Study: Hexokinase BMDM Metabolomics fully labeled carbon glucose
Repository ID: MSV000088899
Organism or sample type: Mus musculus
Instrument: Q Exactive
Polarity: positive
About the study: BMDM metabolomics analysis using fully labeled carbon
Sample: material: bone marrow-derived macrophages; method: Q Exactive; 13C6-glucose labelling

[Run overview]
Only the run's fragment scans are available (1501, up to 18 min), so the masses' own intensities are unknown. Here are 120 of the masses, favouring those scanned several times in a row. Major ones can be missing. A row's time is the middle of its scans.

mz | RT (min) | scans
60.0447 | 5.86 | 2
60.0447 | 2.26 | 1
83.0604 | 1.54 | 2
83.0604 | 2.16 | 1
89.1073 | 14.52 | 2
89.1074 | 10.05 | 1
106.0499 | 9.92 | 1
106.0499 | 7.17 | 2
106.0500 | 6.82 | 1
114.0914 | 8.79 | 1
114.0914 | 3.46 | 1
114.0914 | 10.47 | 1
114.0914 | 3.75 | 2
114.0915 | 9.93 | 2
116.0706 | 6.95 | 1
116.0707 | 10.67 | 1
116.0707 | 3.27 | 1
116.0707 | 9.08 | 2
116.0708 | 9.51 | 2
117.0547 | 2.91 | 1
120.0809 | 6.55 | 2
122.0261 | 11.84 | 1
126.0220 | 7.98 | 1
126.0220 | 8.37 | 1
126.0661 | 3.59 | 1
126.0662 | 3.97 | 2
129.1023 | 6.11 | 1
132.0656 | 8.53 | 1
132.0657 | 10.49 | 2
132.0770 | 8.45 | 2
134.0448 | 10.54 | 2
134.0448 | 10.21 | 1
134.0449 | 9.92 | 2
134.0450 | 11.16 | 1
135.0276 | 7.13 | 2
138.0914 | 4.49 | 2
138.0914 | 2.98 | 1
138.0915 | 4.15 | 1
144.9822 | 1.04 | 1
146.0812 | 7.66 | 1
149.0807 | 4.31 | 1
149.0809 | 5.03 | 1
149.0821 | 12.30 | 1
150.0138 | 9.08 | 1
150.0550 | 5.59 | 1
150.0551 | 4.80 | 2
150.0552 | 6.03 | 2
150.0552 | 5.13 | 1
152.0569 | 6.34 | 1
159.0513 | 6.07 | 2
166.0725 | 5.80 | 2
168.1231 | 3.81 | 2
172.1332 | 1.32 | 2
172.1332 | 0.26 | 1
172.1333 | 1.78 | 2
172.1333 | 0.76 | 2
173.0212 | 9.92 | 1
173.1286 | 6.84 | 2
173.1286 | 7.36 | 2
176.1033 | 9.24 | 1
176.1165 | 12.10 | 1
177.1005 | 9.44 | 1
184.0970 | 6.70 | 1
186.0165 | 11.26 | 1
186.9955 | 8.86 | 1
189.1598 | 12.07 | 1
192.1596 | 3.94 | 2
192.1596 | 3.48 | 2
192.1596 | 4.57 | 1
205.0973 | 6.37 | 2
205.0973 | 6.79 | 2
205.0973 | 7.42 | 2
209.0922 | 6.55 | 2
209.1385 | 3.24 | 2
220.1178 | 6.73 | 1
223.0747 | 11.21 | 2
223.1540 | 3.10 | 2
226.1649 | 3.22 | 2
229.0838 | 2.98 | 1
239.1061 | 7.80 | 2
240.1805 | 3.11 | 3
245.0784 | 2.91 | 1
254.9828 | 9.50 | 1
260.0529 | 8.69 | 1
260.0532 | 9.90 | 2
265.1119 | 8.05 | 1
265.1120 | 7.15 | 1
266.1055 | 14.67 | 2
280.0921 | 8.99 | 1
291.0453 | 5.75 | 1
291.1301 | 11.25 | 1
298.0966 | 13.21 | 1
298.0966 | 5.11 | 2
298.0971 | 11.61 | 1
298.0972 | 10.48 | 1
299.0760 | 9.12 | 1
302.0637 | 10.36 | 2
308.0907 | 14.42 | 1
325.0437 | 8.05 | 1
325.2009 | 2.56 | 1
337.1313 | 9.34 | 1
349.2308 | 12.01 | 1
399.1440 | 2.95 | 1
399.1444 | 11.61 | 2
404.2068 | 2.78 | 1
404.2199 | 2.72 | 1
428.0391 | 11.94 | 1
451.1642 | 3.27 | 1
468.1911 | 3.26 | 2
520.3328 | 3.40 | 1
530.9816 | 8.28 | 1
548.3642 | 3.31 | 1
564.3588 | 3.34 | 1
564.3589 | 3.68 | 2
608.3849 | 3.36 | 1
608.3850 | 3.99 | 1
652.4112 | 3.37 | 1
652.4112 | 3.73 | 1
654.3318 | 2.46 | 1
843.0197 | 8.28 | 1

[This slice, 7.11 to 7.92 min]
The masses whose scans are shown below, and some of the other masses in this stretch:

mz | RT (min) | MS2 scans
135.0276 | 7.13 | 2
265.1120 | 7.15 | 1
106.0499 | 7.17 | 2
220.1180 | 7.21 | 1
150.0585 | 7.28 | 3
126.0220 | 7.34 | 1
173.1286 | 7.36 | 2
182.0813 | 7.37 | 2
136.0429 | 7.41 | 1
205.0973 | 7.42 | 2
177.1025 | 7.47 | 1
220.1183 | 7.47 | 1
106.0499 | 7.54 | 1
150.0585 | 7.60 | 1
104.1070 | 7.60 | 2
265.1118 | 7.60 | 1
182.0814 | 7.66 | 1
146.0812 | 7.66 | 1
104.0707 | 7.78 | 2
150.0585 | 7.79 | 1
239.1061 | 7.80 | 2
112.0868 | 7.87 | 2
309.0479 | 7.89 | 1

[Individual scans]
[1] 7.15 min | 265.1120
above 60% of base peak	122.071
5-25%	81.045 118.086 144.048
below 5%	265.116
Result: Ion formula C12H17N4OS+; adduct and structure open. Estimated probability 1.00. Likely class: Diazines.
Fragment ions: 81.045: C4H5N2+ | 122.071: C6H8N3+ | 144.048: C6H10NOS+

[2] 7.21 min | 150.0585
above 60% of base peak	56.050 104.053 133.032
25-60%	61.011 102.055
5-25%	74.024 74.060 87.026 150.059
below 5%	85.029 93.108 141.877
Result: C5H11NO2S, seen as [M+H]+. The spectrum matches Methionine, OC(=O)C(N)CCSC (MSI level 2). Belongs to Carboxylic acids and derivatives.
Fragment ions: 56.050: C3H6N+ | 61.011: C2H5S+ | 74.024: C2H4NO2+ | 74.060: C3H8NO+ | 85.029: C4H5O2+ | 87.026: C4H7S+ | 102.055: C4H8NO2+ | 104.053: C4H10NS+ | 133.032: C5H9O2S+ | 150.059: precursor

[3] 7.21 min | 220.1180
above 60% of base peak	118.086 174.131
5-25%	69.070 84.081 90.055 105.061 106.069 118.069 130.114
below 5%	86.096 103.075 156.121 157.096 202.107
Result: [M+H]+ of C9H17NO5; probably pantothenic acid, CC(C)(CO)C(O)C(=O)NCCC(=O)O or a near isomer. Much of the strong signal is not assigned to this ion.

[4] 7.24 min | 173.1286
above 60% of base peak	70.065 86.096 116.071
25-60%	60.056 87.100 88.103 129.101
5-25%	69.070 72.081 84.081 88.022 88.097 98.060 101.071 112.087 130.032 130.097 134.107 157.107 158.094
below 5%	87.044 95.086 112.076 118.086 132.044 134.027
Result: Ion formula C8H17N2O2+; adduct and structure open. Estimated probability 0.98.
Fragment ions: 69.070: C5H9+ | 70.065: C4H8N+ | 72.081: C4H10N+ | 84.081: C5H10N+ | 86.096: C5H12N+ | 87.044: C4H7O2+ | 98.060: C5H8NO+ | 101.071: C4H9N2O+ | 112.076: C6H10NO+ | 116.071: C5H10NO2+

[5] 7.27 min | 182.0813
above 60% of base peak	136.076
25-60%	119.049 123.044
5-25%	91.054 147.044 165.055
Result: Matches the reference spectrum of Tyrosine. Formula C9H11NO3, ion [M+H]+, structure NC(Cc1ccc(O)cc1)C(=O)O. Belongs to Carboxylic acids and derivatives.
Fragment ions: 91.054: C7H7+ | 119.049: C8H7O+ | 123.044: C7H7O2+ | 136.076: C8H10NO+ | 147.044: C9H7O2+ | 165.055: C9H9O3+

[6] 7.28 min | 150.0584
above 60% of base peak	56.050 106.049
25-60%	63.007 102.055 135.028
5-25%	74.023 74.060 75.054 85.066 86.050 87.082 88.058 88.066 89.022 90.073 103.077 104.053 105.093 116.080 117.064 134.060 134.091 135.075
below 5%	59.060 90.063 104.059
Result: [M+H]+ of C5H11NO2S; best candidate, uncertain: Methionine, CSCCC(N)C(=O)O. Much of the strong signal is not assigned to this ion.

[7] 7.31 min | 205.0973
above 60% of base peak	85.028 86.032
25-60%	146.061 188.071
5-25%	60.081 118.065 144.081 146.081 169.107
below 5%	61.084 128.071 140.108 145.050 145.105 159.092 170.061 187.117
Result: [M+H]+ of C11H12N2O2, probably Tryptophan, NC(Cc1c[nH]c2ccccc12)C(=O)O. Estimated probability 0.86.
Fragment ions: 85.028: C4H5O2+ | 118.065: C8H8N+ | 144.081: C10H10N+ | 146.061: C9H8NO+ | 159.092: C10H11N2+ tryptophan immonium | 188.071: C11H10NO2+
Chance of each structure for C11H12N2O2 [M+H]+: Tryptophan, NC(Cc1c[nH]c2ccccc12)C(=O)O, p=86% | something else, p=14%

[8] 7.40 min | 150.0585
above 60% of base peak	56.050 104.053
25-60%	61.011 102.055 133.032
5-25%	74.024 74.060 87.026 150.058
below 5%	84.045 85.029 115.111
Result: [M+H]+ of Methionine (C5H11NO2S); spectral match. CSCCC(N)C(=O)O. Belongs to Organic acids and derivatives > Carboxylic acids and derivatives.
Fragment ions: 56.050: C3H6N+ | 61.011: C2H5S+ | 74.024: C2H4NO2+ | 74.060: C3H8NO+ | 84.045: C4H6NO+ | 85.029: C4H5O2+ | 87.026: C4H7S+ | 102.055: C4H8NO2+ | 104.053: C4H10NS+ | 133.032: C5H9O2S+ | 150.058: precursor

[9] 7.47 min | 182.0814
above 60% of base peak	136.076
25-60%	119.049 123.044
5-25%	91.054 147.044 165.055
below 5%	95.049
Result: [M+H]+ of Tyrosine (C9H11NO3); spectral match. NC(Cc1ccc(O)cc1)C(=O)O. (Organic acids and derivatives > Carboxylic acids and derivatives).
Fragment ions: 91.054: C7H7+ | 95.049: C6H7O+ | 119.049: C8H7O+ | 123.044: C7H7O2+ | 136.076: C8H10NO+ | 147.044: C9H7O2+ | 165.055: C9H9O3+

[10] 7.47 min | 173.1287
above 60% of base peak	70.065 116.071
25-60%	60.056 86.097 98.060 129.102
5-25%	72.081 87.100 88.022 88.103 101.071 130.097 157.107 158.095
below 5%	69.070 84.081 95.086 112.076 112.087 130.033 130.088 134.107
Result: Ion formula C8H17N2O2+; adduct and structure open. Estimated probability 0.98.
Fragment ions: 70.065: C4H8N+ | 72.081: C4H10N+ | 84.081: C5H10N+ | 86.097: C5H12N+ | 95.086: C7H11+ | 98.060: C5H8NO+ | 101.071: C4H9N2O+ | 112.076: C6H10NO+ | 116.071: C5H10NO2+ | 129.102: C6H13N2O+

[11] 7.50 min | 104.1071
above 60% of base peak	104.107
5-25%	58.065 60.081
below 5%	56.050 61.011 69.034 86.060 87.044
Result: Ion formula C5H14NO+; adduct and structure open. Estimated probability 1.00. Likely class: Organonitrogen compounds.
Fragment ions: 56.050: C3H6N+ | 58.065: C3H8N+ | 60.081: C3H10N+ | 104.107: precursor

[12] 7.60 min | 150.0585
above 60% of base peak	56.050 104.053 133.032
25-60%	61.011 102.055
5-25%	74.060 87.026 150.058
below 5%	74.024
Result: Methionine, C5H11NO2S, [M+H]+, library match (level 2). SMILES CSCCC(N)C(=O)O. (Organic acids and derivatives / Carboxylic acids and derivatives).
Fragment ions: 56.050: C3H6N+ | 61.011: C2H5S+ | 74.024: C2H4NO2+ | 74.060: C3H8NO+ | 87.026: C4H7S+ | 102.055: C4H8NO2+ | 104.053: C4H10NS+ | 133.032: C5H9O2S+ | 150.058: precursor

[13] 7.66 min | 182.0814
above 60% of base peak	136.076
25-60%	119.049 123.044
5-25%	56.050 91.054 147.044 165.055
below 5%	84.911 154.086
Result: Putatively Tyrosine (C9H11NO3, [M+H]+): NC(Cc1ccc(O)cc1)C(=O)O. Compound class: Carboxylic acids and derivatives.
Fragment ions: 91.054: C7H7+ | 119.049: C8H7O+ | 123.044: C7H7O2+ | 136.076: C8H10NO+ | 147.044: C9H7O2+ | 165.055: C9H9O3+

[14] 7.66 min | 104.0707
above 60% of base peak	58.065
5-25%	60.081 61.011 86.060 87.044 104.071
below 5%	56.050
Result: C4H10NO2+; most likely C4H9NO2 as [M+H]+. No structure assigned. Estimated probability 0.88.
Fragment ions: 58.065: C3H8N+ | 60.081: C3H10N+ | 86.060: C4H8NO+ | 87.044: C4H7O2+ | 104.071: precursor

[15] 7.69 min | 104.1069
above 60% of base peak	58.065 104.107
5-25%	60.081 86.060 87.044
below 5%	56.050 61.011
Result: Ion formula C5H14NO+; adduct and structure open. Estimated probability 1.00. Likely class: Organonitrogen compounds.
Fragment ions: 58.065: C3H8N+ | 60.081: C3H10N+ | 104.107: precursor

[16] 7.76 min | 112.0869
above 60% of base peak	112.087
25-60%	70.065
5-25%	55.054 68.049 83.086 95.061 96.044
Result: C5H10N3+; most likely C5H9N3 as [M+H]+. No structure assigned. Estimated probability 0.97.
Fragment ions: 55.054: C4H7+ | 68.049: C4H6N+ | 70.065: C4H8N+ | 95.061: C5H7N2+ | 112.087: precursor
Chance of each structure for C5H9N3 [M+H]+: 2,5-dihydropyrrole-1-carboximidamide, N=C(N)N1CC=CC1, p=23% | 5-imino-3,4-dihydro-2H-pyridin-6-amine, N=C1CCCN=C1N, p=13% | 6-methyl-4,5-dihydropyrimidin-2-amine, CC1=NC(N)=NCC1, p=7% | something else, p=57%

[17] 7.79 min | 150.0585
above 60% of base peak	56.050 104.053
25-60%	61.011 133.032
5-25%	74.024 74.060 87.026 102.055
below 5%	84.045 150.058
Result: [M+H]+ of Methionine (C5H11NO2S); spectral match. CSCCC(N)C(=O)O. (Organic acids and derivatives / Carboxylic acids and derivatives).
Fragment ions: 56.050: C3H6N+ | 61.011: C2H5S+ | 74.024: C2H4NO2+ | 74.060: C3H8NO+ | 84.045: C4H6NO+ | 87.026: C4H7S+ | 102.055: C4H8NO2+ | 104.053: C4H10NS+ | 133.032: C5H9O2S+ | 150.058: precursor

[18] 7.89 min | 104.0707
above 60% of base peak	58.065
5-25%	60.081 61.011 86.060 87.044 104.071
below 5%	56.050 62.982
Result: C4H10NO2+; most likely C4H9NO2 as [M+H]+. No structure assigned. Estimated probability 0.87.
Fragment ions: 58.065: C3H8N+ | 60.081: C3H10N+ | 86.060: C4H8NO+ | 87.044: C4H7O2+ | 104.071: precursor

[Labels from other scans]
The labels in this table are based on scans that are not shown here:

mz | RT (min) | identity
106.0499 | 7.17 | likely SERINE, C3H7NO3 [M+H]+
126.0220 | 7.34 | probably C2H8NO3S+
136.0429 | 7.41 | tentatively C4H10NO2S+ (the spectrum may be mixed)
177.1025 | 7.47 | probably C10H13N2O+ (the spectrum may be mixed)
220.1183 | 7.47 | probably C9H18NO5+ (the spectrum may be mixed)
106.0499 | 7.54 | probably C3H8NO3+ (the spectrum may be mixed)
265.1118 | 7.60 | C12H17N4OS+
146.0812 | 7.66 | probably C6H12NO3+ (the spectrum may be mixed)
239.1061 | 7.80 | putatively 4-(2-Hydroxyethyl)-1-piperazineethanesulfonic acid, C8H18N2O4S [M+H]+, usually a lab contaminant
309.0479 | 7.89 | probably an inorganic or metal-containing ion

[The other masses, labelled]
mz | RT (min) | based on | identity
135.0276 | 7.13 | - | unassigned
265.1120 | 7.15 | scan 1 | C12H17N4OS+
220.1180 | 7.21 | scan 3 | likely pantothenic acid or an isomer, C9H17NO5 [M+H]+ (the spectrum may be mixed)
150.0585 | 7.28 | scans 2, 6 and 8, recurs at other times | putatively Methionine, C5H11NO2S [M+H]+ (perhaps background, or a peak's tail)
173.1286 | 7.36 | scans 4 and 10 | C8H17N2O2+
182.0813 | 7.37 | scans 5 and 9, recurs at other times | putatively Tyrosine, C9H11NO3 [M+H]+ (perhaps background, or a peak's tail)
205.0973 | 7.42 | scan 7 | likely Tryptophan, C11H12N2O2 [M+H]+
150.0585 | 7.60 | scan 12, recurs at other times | putatively Methionine, C5H11NO2S [M+H]+ (perhaps background, or a peak's tail)
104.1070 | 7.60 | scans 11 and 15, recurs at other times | C5H14NO+ (perhaps background, or a peak's tail)
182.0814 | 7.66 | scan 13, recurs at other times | putatively Tyrosine, C9H11NO3 [M+H]+ (perhaps background, or a peak's tail)
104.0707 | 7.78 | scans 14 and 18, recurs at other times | probably C4H9NO2 [M+H]+ (perhaps background, or a peak's tail)
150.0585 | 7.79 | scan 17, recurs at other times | putatively Methionine, C5H11NO2S [M+H]+ (perhaps background, or a peak's tail)
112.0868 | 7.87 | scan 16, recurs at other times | probably C5H9N3 [M+H]+ (perhaps background, or a peak's tail)